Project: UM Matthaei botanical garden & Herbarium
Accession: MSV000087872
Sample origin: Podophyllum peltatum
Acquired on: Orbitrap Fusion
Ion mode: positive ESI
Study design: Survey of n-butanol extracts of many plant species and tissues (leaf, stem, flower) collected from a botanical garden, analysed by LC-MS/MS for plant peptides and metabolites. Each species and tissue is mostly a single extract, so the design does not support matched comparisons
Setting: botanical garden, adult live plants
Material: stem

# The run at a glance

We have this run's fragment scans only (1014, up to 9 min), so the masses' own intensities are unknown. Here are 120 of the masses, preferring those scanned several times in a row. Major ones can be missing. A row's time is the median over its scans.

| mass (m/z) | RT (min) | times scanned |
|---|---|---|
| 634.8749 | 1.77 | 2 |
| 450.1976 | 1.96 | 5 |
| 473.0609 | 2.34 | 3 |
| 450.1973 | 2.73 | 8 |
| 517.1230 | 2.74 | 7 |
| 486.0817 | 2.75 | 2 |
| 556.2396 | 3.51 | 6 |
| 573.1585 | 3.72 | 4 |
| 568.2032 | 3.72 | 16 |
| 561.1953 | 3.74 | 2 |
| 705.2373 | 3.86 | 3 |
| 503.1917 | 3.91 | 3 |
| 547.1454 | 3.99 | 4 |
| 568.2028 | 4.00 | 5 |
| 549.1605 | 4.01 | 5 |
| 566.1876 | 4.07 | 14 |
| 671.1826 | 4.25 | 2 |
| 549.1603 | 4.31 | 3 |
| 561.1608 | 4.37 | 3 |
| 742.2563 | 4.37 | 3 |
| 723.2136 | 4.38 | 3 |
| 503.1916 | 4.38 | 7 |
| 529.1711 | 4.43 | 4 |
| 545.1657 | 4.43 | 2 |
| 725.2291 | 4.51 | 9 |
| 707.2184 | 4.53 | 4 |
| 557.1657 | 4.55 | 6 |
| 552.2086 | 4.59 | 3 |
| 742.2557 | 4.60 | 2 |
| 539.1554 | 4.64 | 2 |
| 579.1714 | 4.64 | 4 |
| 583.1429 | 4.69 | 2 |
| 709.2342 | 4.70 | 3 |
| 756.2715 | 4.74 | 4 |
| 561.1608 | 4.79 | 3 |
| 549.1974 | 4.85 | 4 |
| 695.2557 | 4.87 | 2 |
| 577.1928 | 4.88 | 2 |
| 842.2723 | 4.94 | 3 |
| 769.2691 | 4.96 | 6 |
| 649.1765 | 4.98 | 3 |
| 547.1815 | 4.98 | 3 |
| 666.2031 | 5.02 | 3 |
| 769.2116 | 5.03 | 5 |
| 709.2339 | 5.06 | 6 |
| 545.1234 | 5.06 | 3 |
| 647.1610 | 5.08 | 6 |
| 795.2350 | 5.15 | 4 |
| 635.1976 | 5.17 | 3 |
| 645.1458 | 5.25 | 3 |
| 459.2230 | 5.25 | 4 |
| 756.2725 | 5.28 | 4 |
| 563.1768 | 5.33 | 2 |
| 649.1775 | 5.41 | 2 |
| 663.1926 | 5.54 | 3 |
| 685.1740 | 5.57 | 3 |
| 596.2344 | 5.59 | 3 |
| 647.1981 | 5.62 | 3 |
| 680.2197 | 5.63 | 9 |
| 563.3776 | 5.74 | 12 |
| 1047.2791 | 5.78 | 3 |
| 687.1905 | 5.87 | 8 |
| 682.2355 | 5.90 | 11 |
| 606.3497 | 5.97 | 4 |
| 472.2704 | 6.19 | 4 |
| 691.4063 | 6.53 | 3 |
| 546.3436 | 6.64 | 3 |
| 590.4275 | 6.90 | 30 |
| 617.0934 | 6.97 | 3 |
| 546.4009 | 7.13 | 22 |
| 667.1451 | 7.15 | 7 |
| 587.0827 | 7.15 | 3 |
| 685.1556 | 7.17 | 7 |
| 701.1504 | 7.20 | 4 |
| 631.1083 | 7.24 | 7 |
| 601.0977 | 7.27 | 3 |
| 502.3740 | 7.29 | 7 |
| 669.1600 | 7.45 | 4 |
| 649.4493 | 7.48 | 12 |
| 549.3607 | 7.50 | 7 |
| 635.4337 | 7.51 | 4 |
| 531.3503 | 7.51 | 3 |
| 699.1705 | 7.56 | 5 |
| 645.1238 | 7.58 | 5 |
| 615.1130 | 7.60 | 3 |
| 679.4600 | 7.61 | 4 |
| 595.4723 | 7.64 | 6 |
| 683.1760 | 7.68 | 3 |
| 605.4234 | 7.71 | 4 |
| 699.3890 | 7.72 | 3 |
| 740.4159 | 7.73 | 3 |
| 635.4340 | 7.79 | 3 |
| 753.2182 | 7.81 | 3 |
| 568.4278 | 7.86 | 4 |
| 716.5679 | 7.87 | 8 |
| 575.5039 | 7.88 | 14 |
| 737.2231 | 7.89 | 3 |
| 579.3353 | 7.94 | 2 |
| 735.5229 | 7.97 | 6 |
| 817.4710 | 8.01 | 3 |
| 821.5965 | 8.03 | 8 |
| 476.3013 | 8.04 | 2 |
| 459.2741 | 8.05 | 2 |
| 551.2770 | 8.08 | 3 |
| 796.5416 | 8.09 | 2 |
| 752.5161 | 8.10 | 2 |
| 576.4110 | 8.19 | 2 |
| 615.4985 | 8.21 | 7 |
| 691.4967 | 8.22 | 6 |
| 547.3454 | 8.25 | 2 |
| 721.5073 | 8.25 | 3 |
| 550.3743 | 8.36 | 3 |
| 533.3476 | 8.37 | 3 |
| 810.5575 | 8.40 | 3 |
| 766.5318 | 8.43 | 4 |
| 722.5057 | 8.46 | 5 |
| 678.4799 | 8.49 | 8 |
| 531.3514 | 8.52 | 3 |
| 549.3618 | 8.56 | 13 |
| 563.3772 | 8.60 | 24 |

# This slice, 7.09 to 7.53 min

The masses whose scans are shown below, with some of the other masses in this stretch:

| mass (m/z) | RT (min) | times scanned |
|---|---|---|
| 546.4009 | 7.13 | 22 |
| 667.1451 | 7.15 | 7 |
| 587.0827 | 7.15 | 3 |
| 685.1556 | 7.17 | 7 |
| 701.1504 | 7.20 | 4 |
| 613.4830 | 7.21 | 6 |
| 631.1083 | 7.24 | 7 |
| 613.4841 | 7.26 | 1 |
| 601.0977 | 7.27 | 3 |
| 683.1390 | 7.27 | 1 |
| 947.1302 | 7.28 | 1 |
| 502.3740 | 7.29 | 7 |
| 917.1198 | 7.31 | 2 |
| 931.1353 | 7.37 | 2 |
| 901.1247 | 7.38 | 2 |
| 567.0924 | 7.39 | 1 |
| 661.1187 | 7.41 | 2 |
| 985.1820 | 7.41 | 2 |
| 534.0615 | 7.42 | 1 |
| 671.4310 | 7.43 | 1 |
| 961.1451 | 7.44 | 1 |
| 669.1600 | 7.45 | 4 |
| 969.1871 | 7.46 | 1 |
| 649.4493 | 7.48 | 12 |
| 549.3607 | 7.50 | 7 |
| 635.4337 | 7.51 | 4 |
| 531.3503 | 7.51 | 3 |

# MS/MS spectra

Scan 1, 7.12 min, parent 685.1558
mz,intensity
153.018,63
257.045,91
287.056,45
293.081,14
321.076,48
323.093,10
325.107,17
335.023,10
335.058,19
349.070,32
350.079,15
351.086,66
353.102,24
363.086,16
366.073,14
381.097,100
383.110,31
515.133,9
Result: Ion C36H29O14+, likely [M+H]+ of C36H28O14; structure open. (p = 0.84).
Peak formulas, by exact mass: 515.133 C29H23O9+ (C7H6O5 lost) | 381.097 C21H17O7+ | 366.073 C20H14O7+• | 363.086 C21H15O6+ | 353.102 C20H17O6+ | 351.086 C20H15O6+ | 350.079 C20H14O6+• | 349.070 C20H13O6+ | 335.023 C11H11O12+ | 325.107 C19H17O5+ | 323.093 C19H15O5+ | 321.076 C19H13O5+ | 293.081 C18H13O4+ | 287.056 C15H11O6+ | 257.045 C14H9O5+ | 153.018 C7H5O4+

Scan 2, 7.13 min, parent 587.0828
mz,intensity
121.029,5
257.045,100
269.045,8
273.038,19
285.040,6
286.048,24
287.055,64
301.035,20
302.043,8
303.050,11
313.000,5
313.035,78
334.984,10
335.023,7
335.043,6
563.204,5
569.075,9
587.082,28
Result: Ion C30H19O13+, likely [M+H]+ of C30H18O13; structure open. (p = 0.97). Class: Flavonoids.
Peak formulas, by exact mass: 587.082 C30H19O13+ (precursor) | 313.035 C16H9O7+ | 303.050 C15H11O7+ | 301.035 C15H9O7+ | 287.055 C15H11O6+ | 286.048 C15H10O6+• | 285.040 C15H9O6+ | 269.045 C15H9O5+ | 257.045 C14H9O5+ | 121.029 C7H5O2+

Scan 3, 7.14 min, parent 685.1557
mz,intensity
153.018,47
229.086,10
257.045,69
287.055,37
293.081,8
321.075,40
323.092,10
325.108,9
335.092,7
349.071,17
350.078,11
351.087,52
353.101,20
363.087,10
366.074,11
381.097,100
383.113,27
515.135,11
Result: Ion C36H29O14+, likely [M+H]+ of C36H28O14; structure open. (p = 0.85).
Peak formulas, by exact mass: 515.135 C29H23O9+ (C7H6O5 lost) | 383.113 C21H19O7+ | 381.097 C21H17O7+ | 366.074 C20H14O7+• | 363.087 C21H15O6+ | 353.101 C20H17O6+ | 351.087 C20H15O6+ | 350.078 C20H14O6+• | 349.071 C20H13O6+ | 335.092 C20H15O5+ | 325.108 C19H17O5+ | 323.092 C19H15O5+ | 321.075 C19H13O5+ | 293.081 C18H13O4+ | 287.055 C15H11O6+ | 257.045 C14H9O5+ | 229.086 C14H13O3+ | 153.018 C7H5O4+

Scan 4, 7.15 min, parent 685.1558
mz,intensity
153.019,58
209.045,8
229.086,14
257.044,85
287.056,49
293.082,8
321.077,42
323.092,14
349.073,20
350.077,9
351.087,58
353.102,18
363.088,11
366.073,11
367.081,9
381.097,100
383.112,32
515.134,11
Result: Ion C36H29O14+, likely [M+H]+ of C36H28O14; structure open. (p = 0.85).
Peak formulas, by exact mass: 515.134 C29H23O9+ (C7H6O5 lost) | 383.112 C21H19O7+ | 381.097 C21H17O7+ | 367.081 C20H15O7+ | 366.073 C20H14O7+• | 363.088 C21H15O6+ | 353.102 C20H17O6+ | 351.087 C20H15O6+ | 323.092 C19H15O5+ | 321.077 C19H13O5+ | 293.082 C18H13O4+ | 287.056 C15H11O6+ | 257.044 C14H9O5+ | 229.086 C14H13O3+ | 209.045 C10H9O5+ | 153.019 C7H5O4+

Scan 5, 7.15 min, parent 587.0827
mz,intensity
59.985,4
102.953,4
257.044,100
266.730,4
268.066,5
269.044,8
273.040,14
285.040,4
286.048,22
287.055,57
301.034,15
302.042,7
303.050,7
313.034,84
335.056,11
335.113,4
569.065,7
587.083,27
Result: Ion C30H19O13+, likely [M+H]+ of C30H18O13; structure open. (p = 0.97). Class: Flavonoids.
Peak formulas, by exact mass: 587.083 C30H19O13+ (precursor) | 335.056 C19H11O6+ | 313.034 C16H9O7+ | 303.050 C15H11O7+ | 301.034 C15H9O7+ | 287.055 C15H11O6+ | 286.048 C15H10O6+• | 285.040 C15H9O6+ | 273.040 C14H9O6+ | 269.044 C15H9O5+ | 257.044 C14H9O5+

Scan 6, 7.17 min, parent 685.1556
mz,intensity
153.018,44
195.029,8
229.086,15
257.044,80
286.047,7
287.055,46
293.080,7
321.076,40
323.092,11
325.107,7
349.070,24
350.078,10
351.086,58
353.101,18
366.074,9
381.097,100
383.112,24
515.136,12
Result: Ion C36H29O14+, likely [M+H]+ of C36H28O14; structure open. (p = 0.85).
Peak formulas, by exact mass: 515.136 C29H23O9+ (C7H6O5 lost) | 383.112 C21H19O7+ | 381.097 C21H17O7+ | 353.101 C20H17O6+ | 351.086 C20H15O6+ | 349.070 C20H13O6+ | 325.107 C19H17O5+ | 323.092 C19H15O5+ | 321.076 C19H13O5+ | 293.080 C18H13O4+ | 287.055 C15H11O6+ | 257.044 C14H9O5+ | 229.086 C14H13O3+ | 195.029 C9H7O5+ | 153.018 C7H5O4+

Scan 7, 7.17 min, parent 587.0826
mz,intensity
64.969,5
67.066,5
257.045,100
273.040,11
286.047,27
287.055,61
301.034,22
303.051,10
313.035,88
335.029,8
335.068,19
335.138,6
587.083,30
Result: Ion C30H19O13+, likely [M+H]+ of C30H18O13; structure open. (p = 0.97).
Peak formulas, by exact mass: 587.083 C30H19O13+ (precursor) | 313.035 C16H9O7+ | 303.051 C15H11O7+ | 301.034 C15H9O7+ | 287.055 C15H11O6+ | 286.047 C15H10O6+• | 273.040 C14H9O6+ | 257.045 C14H9O5+

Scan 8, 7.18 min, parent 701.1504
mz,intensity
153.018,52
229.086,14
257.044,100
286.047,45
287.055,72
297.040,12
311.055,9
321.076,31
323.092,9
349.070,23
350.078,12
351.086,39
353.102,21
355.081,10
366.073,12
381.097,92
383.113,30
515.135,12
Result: Ion C36H29O15+, likely [M+H]+ of C36H28O15; structure open. (p = 0.95). Class: Flavonoids.
Peak formulas, by exact mass: 515.135 C29H23O9+ (C7H6O6 lost) | 383.113 C21H19O7+ | 381.097 C21H17O7+ | 366.073 C20H14O7+• | 355.081 C19H15O7+ | 353.102 C20H17O6+ | 351.086 C20H15O6+ | 350.078 C20H14O6+• | 349.070 C20H13O6+ | 323.092 C19H15O5+ | 321.076 C19H13O5+ | 311.055 C17H11O6+ | 297.040 C16H9O6+ | 287.055 C15H11O6+ | 286.047 C15H10O6+• | 257.044 C14H9O5+ | 229.086 C14H13O3+ | 153.018 C7H5O4+

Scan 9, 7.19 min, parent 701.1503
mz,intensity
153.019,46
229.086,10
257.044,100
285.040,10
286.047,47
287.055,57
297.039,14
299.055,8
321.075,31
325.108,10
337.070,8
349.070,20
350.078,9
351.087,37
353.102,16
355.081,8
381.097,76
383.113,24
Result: Ion C36H29O15+, likely [M+H]+ of C36H28O15; structure open. (p = 0.95). Class: Flavonoids.
Peak formulas, by exact mass: 383.113 C21H19O7+ | 381.097 C21H17O7+ | 355.081 C19H15O7+ | 353.102 C20H17O6+ | 351.087 C20H15O6+ | 349.070 C20H13O6+ | 337.070 C19H13O6+ | 325.108 C19H17O5+ | 321.075 C19H13O5+ | 299.055 C16H11O6+ | 297.039 C16H9O6+ | 287.055 C15H11O6+ | 286.047 C15H10O6+• | 285.040 C15H9O6+ | 257.044 C14H9O5+ | 229.086 C14H13O3+ | 153.019 C7H5O4+

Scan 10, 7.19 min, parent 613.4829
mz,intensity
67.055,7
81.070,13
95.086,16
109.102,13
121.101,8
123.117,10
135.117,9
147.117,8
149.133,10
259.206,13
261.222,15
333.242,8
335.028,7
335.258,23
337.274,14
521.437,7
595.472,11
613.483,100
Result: Ion C39H65O5+, likely [M+H]+ of C39H64O5; structure open. (p = 0.97). Class: Glycerolipids.
Peak formulas, by exact mass: 613.483 C39H65O5+ (precursor) | 595.472 C39H63O4+ (H2O lost) | 521.437 C36H57O2+ (C3H8O3 lost) | 337.274 C21H37O3+ | 335.258 C21H35O3+ | 333.242 C21H33O3+ | 261.222 C18H29O+ | 259.206 C18H27O+ | 149.133 C11H17+ | 147.117 C11H15+ | 135.117 C10H15+ | 123.117 C9H15+ | 121.101 C9H13+ | 109.102 C8H13+ | 95.086 C7H11+ | 81.070 C6H9+ | 67.055 C5H7+

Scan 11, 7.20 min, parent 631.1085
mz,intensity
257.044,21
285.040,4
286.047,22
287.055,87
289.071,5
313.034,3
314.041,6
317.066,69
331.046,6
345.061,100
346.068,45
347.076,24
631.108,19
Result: Ion C32H23O14+, likely [M+H]+ of C32H22O14; structure open. (p = 0.74). Class: Flavonoids. This scan alone may not settle the call.
Peak formulas, by exact mass: 631.108 C32H23O14+ (precursor) | 347.076 C17H15O8+ | 346.068 C17H14O8+• | 345.061 C17H13O8+ | 331.046 C16H11O8+ | 317.066 C16H13O7+ | 289.071 C15H13O6+ | 287.055 C15H11O6+ | 286.047 C15H10O6+• | 257.044 C14H9O5+

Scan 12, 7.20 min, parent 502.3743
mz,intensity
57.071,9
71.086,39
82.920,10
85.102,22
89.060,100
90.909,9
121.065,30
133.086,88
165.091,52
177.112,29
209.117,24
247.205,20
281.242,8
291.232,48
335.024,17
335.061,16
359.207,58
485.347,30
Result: Ion C27H52NO7+, likely [M+NH4]+ of C27H48O7; structure open. (p = 0.96). Class: Benzene and substituted derivatives.
Peak formulas, by exact mass: 485.347 C27H49O7+ (NH3 lost) | 359.207 C18H31O7+ (C9H21N lost) | 247.205 C17H27O+ | 209.117 C12H17O3+ | 165.091 C10H13O2+ | 121.065 C8H9O+ | 85.102 C6H13+ | 71.086 C5H11+ | 57.071 C4H9+
Ranked candidates for C27H48O7 [M+NH4]+: 0.21 CCCCCCC(C)(C)c1ccc(OCCOCCOCCOCCOCCOCCO)cc1 | 0.14 CCCCCCCCCc1ccc(OCCOCCOCCOCCOCCOCCO)cc1 | 0.65 other

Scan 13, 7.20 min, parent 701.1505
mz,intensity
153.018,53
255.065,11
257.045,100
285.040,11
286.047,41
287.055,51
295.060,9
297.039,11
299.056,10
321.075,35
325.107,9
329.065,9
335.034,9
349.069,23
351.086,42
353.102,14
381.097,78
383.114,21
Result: Ion C36H29O15+, likely [M+H]+ of C36H28O15; structure open. (p = 0.95). Class: Flavonoids.
Peak formulas, by exact mass: 383.114 C21H19O7+ | 381.097 C21H17O7+ | 353.102 C20H17O6+ | 351.086 C20H15O6+ | 329.065 C17H13O7+ | 325.107 C19H17O5+ | 321.075 C19H13O5+ | 299.056 C16H11O6+ | 297.039 C16H9O6+ | 295.060 C17H11O5+ | 287.055 C15H11O6+ | 286.047 C15H10O6+• | 285.040 C15H9O6+ | 257.045 C14H9O5+ | 255.065 C15H11O4+ | 153.018 C7H5O4+

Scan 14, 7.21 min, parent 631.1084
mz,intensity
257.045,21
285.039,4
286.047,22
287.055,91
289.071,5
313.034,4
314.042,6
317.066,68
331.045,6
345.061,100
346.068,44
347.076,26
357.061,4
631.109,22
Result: Ion C32H23O14+, likely [M+H]+ of C32H22O14; structure open. (p = 0.74). Class: Flavonoids. This scan alone may not settle the call.
Peak formulas, by exact mass: 631.109 C32H23O14+ (precursor) | 357.061 C18H13O8+ | 347.076 C17H15O8+ | 346.068 C17H14O8+• | 345.061 C17H13O8+ | 331.045 C16H11O8+ | 317.066 C16H13O7+ | 289.071 C15H13O6+ | 287.055 C15H11O6+ | 286.047 C15H10O6+• | 285.039 C15H9O6+ | 257.045 C14H9O5+

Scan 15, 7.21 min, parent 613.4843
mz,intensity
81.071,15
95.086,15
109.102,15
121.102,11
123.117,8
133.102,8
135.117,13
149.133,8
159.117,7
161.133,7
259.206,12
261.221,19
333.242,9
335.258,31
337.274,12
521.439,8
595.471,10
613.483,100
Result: Ion C39H65O5+, likely [M+H]+ of C39H64O5; structure open. (p = 0.98). Class: Glycerolipids.
Peak formulas, by exact mass: 613.483 C39H65O5+ (precursor) | 595.471 C39H63O4+ (H2O lost) | 521.439 C36H57O2+ (C3H8O3 lost) | 337.274 C21H37O3+ | 335.258 C21H35O3+ | 333.242 C21H33O3+ | 261.221 C18H29O+ | 259.206 C18H27O+ | 161.133 C12H17+ | 159.117 C12H15+ | 149.133 C11H17+ | 135.117 C10H15+ | 133.102 C10H13+ | 123.117 C9H15+ | 121.102 C9H13+ | 109.102 C8H13+ | 95.086 C7H11+ | 81.071 C6H9+

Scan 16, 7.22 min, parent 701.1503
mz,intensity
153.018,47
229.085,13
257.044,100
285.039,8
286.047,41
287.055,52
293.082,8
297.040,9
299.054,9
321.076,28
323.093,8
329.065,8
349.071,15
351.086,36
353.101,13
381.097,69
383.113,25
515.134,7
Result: Ion C36H29O15+, likely [M+H]+ of C36H28O15; structure open. (p = 0.95). Class: Flavonoids.
Peak formulas, by exact mass: 515.134 C29H23O9+ (C7H6O6 lost) | 383.113 C21H19O7+ | 381.097 C21H17O7+ | 353.101 C20H17O6+ | 351.086 C20H15O6+ | 349.071 C20H13O6+ | 329.065 C17H13O7+ | 323.093 C19H15O5+ | 321.076 C19H13O5+ | 299.054 C16H11O6+ | 297.040 C16H9O6+ | 293.082 C18H13O4+ | 287.055 C15H11O6+ | 286.047 C15H10O6+• | 285.039 C15H9O6+ | 257.044 C14H9O5+ | 229.085 C14H13O3+ | 153.018 C7H5O4+

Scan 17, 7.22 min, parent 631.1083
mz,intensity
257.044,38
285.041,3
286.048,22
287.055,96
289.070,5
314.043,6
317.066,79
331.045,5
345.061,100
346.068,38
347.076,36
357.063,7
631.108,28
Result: Ion C32H23O14+, likely [M+H]+ of C32H22O14; structure open. This scan alone may not settle the call. (p = 0.74).
Peak formulas, by exact mass: 631.108 C32H23O14+ (precursor) | 357.063 C18H13O8+ | 347.076 C17H15O8+ | 346.068 C17H14O8+• | 345.061 C17H13O8+ | 331.045 C16H11O8+ | 317.066 C16H13O7+ | 289.070 C15H13O6+ | 287.055 C15H11O6+ | 286.048 C15H10O6+• | 257.044 C14H9O5+

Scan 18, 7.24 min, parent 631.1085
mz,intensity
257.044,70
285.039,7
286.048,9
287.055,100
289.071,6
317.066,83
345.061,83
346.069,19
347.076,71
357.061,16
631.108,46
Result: Ion C32H23O14+, likely [M+H]+ of C32H22O14; structure open. (p = 0.74). Class: Flavonoids. This scan alone may not settle the call.
Peak formulas, by exact mass: 631.108 C32H23O14+ (precursor) | 357.061 C18H13O8+ | 347.076 C17H15O8+ | 346.069 C17H14O8+• | 345.061 C17H13O8+ | 317.066 C16H13O7+ | 289.071 C15H13O6+ | 287.055 C15H11O6+ | 285.039 C15H9O6+ | 257.044 C14H9O5+

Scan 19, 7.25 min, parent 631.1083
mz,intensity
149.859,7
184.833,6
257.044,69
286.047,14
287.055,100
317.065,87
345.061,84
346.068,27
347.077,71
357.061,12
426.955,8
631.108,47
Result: Ion C32H23O14+, likely [M+H]+ of C32H22O14; structure open. This scan alone may not settle the call. (p = 0.74).
Peak formulas, by exact mass: 631.108 C32H23O14+ (precursor) | 357.061 C18H13O8+ | 347.077 C17H15O8+ | 346.068 C17H14O8+• | 345.061 C17H13O8+ | 317.065 C16H13O7+ | 287.055 C15H11O6+ | 286.047 C15H10O6+• | 257.044 C14H9O5+

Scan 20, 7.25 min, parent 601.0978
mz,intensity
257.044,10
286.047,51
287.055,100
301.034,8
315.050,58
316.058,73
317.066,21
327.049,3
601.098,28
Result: Ranked ion formulas (unconfirmed): C31H21O13+, score 0.69; C26H26NaO13S+, score 0.10. The first would be C31H20O13 as [M+H]+. Under C31H21O13+: assigned ions: 317.066 C16H13O7+, 315.050 C16H11O7+, 301.034 C15H9O7+, 287.055 C15H11O6+, 257.044 C14H9O5+.

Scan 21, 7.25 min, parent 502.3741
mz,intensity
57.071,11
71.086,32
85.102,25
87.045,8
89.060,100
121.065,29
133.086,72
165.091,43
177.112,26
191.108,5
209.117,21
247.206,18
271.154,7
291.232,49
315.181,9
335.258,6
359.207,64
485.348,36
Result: Ion C27H52NO7+, likely [M+NH4]+ of C27H48O7; structure open. (p = 0.98). Class: Benzene and substituted derivatives.
Peak formulas, by exact mass: 485.348 C27H49O7+ (NH3 lost) | 359.207 C18H31O7+ (C9H21N lost) | 315.181 C16H27O6+ (C11H25NO lost) | 271.154 C14H23O5+ | 247.206 C17H27O+ | 209.117 C12H17O3+ | 191.108 C12H15O2+ | 165.091 C10H13O2+ | 121.065 C8H9O+ | 87.045 C4H7O2+ | 85.102 C6H13+ | 71.086 C5H11+ | 57.071 C4H9+
Ranked candidates for C27H48O7 [M+NH4]+: 0.21 CCCCCCC(C)(C)c1ccc(OCCOCCOCCOCCOCCOCCO)cc1 | 0.14 CCCCCCCCCc1ccc(OCCOCCOCCOCCOCCOCCO)cc1 | 0.65 other

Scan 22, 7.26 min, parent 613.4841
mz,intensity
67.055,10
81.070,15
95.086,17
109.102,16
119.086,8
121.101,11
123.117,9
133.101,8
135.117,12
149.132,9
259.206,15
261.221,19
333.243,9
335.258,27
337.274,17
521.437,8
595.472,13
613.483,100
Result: Ion C39H65O5+, likely [M+H]+ of C39H64O5; structure open. (p = 0.98). Class: Glycerolipids.
Peak formulas, by exact mass: 613.483 C39H65O5+ (precursor) | 595.472 C39H63O4+ (H2O lost) | 521.437 C36H57O2+ (C3H8O3 lost) | 337.274 C21H37O3+ | 335.258 C21H35O3+ | 333.243 C21H33O3+ | 261.221 C18H29O+ | 259.206 C18H27O+ | 149.132 C11H17+ | 135.117 C10H15+ | 133.101 C10H13+ | 123.117 C9H15+ | 121.101 C9H13+ | 119.086 C9H11+ | 109.102 C8H13+ | 95.086 C7H11+ | 81.070 C6H9+ | 67.055 C5H7+

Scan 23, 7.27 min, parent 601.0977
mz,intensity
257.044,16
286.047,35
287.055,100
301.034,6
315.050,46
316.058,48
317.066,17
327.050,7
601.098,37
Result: Ranked ion formulas (unconfirmed): C31H21O13+, score 0.66; C26H26NaO13S+, score 0.09. Under C31H21O13+: assigned product ions: 327.050 C17H11O7+, 317.066 C16H13O7+, 315.050 C16H11O7+, 301.034 C15H9O7+, 287.055 C15H11O6+, 257.044 C14H9O5+.

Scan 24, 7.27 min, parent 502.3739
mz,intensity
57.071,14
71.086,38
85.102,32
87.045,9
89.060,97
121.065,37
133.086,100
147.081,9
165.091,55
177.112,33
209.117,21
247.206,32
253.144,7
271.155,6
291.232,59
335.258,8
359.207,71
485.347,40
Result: Ion C27H52NO7+, likely [M+NH4]+ of C27H48O7; structure open. (p = 0.99). Class: Benzene and substituted derivatives.
Peak formulas, by exact mass: 485.347 C27H49O7+ (NH3 lost) | 359.207 C18H31O7+ (C9H21N lost) | 271.155 C14H23O5+ | 253.144 C14H21O4+ | 247.206 C17H27O+ | 209.117 C12H17O3+ | 165.091 C10H13O2+ | 147.081 C10H11O+ | 121.065 C8H9O+ | 87.045 C4H7O2+ | 85.102 C6H13+ | 71.086 C5H11+ | 57.071 C4H9+
Ranked candidates for C27H48O7 [M+NH4]+: 0.21 CCCCCCC(C)(C)c1ccc(OCCOCCOCCOCCOCCOCCO)cc1 | 0.14 CCCCCCCCCc1ccc(OCCOCCOCCOCCOCCOCCO)cc1 | 0.65 other

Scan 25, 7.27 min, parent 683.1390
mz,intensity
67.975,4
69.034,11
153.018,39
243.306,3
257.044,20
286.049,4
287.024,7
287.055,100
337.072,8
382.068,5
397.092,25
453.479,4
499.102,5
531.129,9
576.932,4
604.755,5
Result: Elutes with scan 8, and the two masses fit one molecule, C36H28O15, as [M+H]+ there and [M+H-H2O]+ here. That would make the ion C36H27O14+.
Peak formulas, by exact mass: 531.129 C29H23O10+ (C7H4O4 lost) | 499.102 C28H19O9+ (C8H8O5 lost) | 397.092 C21H17O8+ | 337.072 C19H13O6+ | 287.055 C15H11O6+ | 287.024 C7H11O12+ | 257.044 C14H9O5+ | 153.018 C7H5O4+ | 69.034 C4H5O+

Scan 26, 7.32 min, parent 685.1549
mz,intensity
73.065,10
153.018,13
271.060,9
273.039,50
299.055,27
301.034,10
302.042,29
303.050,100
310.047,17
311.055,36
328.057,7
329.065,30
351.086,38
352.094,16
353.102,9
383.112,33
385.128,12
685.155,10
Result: Ion C36H29O14+, likely [M+H]+ of C36H28O14; structure open. (p = 0.98).
Peak formulas, by exact mass: 685.155 C36H29O14+ (precursor) | 385.128 C21H21O7+ | 383.112 C21H19O7+ | 353.102 C20H17O6+ | 352.094 C20H16O6+• | 351.086 C20H15O6+ | 329.065 C17H13O7+ | 311.055 C17H11O6+ | 310.047 C17H10O6+• | 303.050 C15H11O7+ | 302.042 C15H10O7+• | 301.034 C15H9O7+ | 299.055 C16H11O6+ | 273.039 C14H9O6+ | 271.060 C15H11O5+ | 153.018 C7H5O4+ | 73.065 C4H9O+

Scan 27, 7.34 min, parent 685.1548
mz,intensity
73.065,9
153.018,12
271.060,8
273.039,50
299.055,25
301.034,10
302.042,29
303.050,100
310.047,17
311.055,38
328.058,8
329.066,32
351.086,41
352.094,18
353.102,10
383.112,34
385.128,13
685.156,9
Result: Ion C36H29O14+, likely [M+H]+ of C36H28O14; structure open. (p = 0.98).
Peak formulas, by exact mass: 685.156 C36H29O14+ (precursor) | 385.128 C21H21O7+ | 383.112 C21H19O7+ | 353.102 C20H17O6+ | 352.094 C20H16O6+• | 351.086 C20H15O6+ | 329.066 C17H13O7+ | 311.055 C17H11O6+ | 310.047 C17H10O6+• | 303.050 C15H11O7+ | 302.042 C15H10O7+• | 301.034 C15H9O7+ | 299.055 C16H11O6+ | 273.039 C14H9O6+ | 271.060 C15H11O5+ | 153.018 C7H5O4+ | 73.065 C4H9O+

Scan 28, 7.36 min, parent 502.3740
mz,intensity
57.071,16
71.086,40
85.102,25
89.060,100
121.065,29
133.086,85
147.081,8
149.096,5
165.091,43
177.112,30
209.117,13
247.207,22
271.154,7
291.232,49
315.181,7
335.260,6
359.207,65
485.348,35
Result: Ion C27H52NO7+, likely [M+NH4]+ of C27H48O7; structure open. (p = 0.98). Class: Benzene and substituted derivatives.
Peak formulas, by exact mass: 485.348 C27H49O7+ (NH3 lost) | 359.207 C18H31O7+ (C9H21N lost) | 315.181 C16H27O6+ (C11H25NO lost) | 271.154 C14H23O5+ | 247.207 C17H27O+ | 209.117 C12H17O3+ | 165.091 C10H13O2+ | 149.096 C10H13O+ | 147.081 C10H11O+ | 121.065 C8H9O+ | 85.102 C6H13+ | 71.086 C5H11+ | 57.071 C4H9+
Ranked candidates for C27H48O7 [M+NH4]+: 0.21 CCCCCCC(C)(C)c1ccc(OCCOCCOCCOCCOCCOCCO)cc1 | 0.14 CCCCCCCCCc1ccc(OCCOCCOCCOCCOCCOCCO)cc1 | 0.65 other

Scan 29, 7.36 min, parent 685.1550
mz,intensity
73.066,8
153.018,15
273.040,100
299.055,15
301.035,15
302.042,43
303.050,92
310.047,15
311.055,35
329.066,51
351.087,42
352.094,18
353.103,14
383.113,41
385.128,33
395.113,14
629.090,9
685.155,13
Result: Ion C36H29O14+, likely [M+H]+ of C36H28O14; structure open. (p = 0.98).
Peak formulas, by exact mass: 685.155 C36H29O14+ (precursor) | 629.090 C32H21O14+ (C4H8 lost) | 395.113 C22H19O7+ | 385.128 C21H21O7+ | 383.113 C21H19O7+ | 353.103 C20H17O6+ | 352.094 C20H16O6+• | 351.087 C20H15O6+ | 329.066 C17H13O7+ | 311.055 C17H11O6+ | 310.047 C17H10O6+• | 303.050 C15H11O7+ | 302.042 C15H10O7+• | 301.035 C15H9O7+ | 299.055 C16H11O6+ | 273.040 C14H9O6+ | 153.018 C7H5O4+ | 73.066 C4H9O+

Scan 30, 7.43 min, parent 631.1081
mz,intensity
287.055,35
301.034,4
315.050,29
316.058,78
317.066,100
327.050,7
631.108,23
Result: Best ion formula, uncertain: C32H23O14+. (p = 0.80). Class: Flavonoids.
Peak formulas, by exact mass: 631.108 C32H23O14+ (precursor) | 327.050 C17H11O7+ | 317.066 C16H13O7+ | 316.058 C16H12O7+• | 315.050 C16H11O7+ | 301.034 C15H9O7+ | 287.055 C15H11O6+

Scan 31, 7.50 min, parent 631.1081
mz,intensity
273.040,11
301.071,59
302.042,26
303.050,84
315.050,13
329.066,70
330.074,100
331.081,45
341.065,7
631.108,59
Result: Ion C32H23O14+, likely [M+H]+ of C32H22O14; structure open. (p = 0.74). Class: Flavonoids. This scan alone may not settle the call.
Peak formulas, by exact mass: 631.108 C32H23O14+ (precursor) | 341.065 C18H13O7+ | 331.081 C17H15O7+ | 330.074 C17H14O7+• | 329.066 C17H13O7+ | 315.050 C16H11O7+ | 303.050 C15H11O7+ | 302.042 C15H10O7+• | 301.071 C16H13O6+ | 273.040 C14H9O6+

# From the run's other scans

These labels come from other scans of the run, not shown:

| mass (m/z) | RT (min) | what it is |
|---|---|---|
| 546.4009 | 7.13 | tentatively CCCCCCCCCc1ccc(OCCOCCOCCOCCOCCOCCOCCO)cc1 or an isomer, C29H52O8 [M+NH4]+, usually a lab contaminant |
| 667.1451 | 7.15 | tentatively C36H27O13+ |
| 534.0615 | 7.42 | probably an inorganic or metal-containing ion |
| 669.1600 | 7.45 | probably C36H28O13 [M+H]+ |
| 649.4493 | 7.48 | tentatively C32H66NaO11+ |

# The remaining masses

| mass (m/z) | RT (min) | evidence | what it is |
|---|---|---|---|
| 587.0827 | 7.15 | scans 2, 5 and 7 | probably C30H18O13 [M+H]+ |
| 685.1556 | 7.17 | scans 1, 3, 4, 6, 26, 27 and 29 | probably C36H28O14 [M+H]+ |
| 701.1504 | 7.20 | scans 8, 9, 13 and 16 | probably C36H28O15 [M+H]+ |
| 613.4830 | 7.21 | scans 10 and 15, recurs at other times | probably C39H64O5 [M+H]+ (perhaps background, or a peak's tail) |
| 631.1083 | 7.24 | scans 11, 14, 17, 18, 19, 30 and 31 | probably C32H22O14 [M+H]+ |
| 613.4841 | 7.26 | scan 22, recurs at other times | probably C39H64O5 [M+H]+ (perhaps background, or a peak's tail) |
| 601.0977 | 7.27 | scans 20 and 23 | no label |
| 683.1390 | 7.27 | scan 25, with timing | probably [M+H-H2O]+ of the molecule that gives 701.1504 (C36H28O15) |
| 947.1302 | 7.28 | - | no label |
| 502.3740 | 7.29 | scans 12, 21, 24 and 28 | probably C27H48O7 [M+NH4]+ |
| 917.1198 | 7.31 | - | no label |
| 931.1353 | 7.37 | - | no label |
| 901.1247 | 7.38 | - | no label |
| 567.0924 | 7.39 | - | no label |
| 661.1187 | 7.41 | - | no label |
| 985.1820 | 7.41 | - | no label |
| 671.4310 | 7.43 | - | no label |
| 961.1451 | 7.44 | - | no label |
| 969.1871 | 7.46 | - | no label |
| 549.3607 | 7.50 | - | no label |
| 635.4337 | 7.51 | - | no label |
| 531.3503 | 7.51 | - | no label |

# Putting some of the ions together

- At 7.20 min, 2 masses probably come from one molecule, C36H28O15: 701.1504 [M+H]+ and 683.1390 [M+H-H2O]+.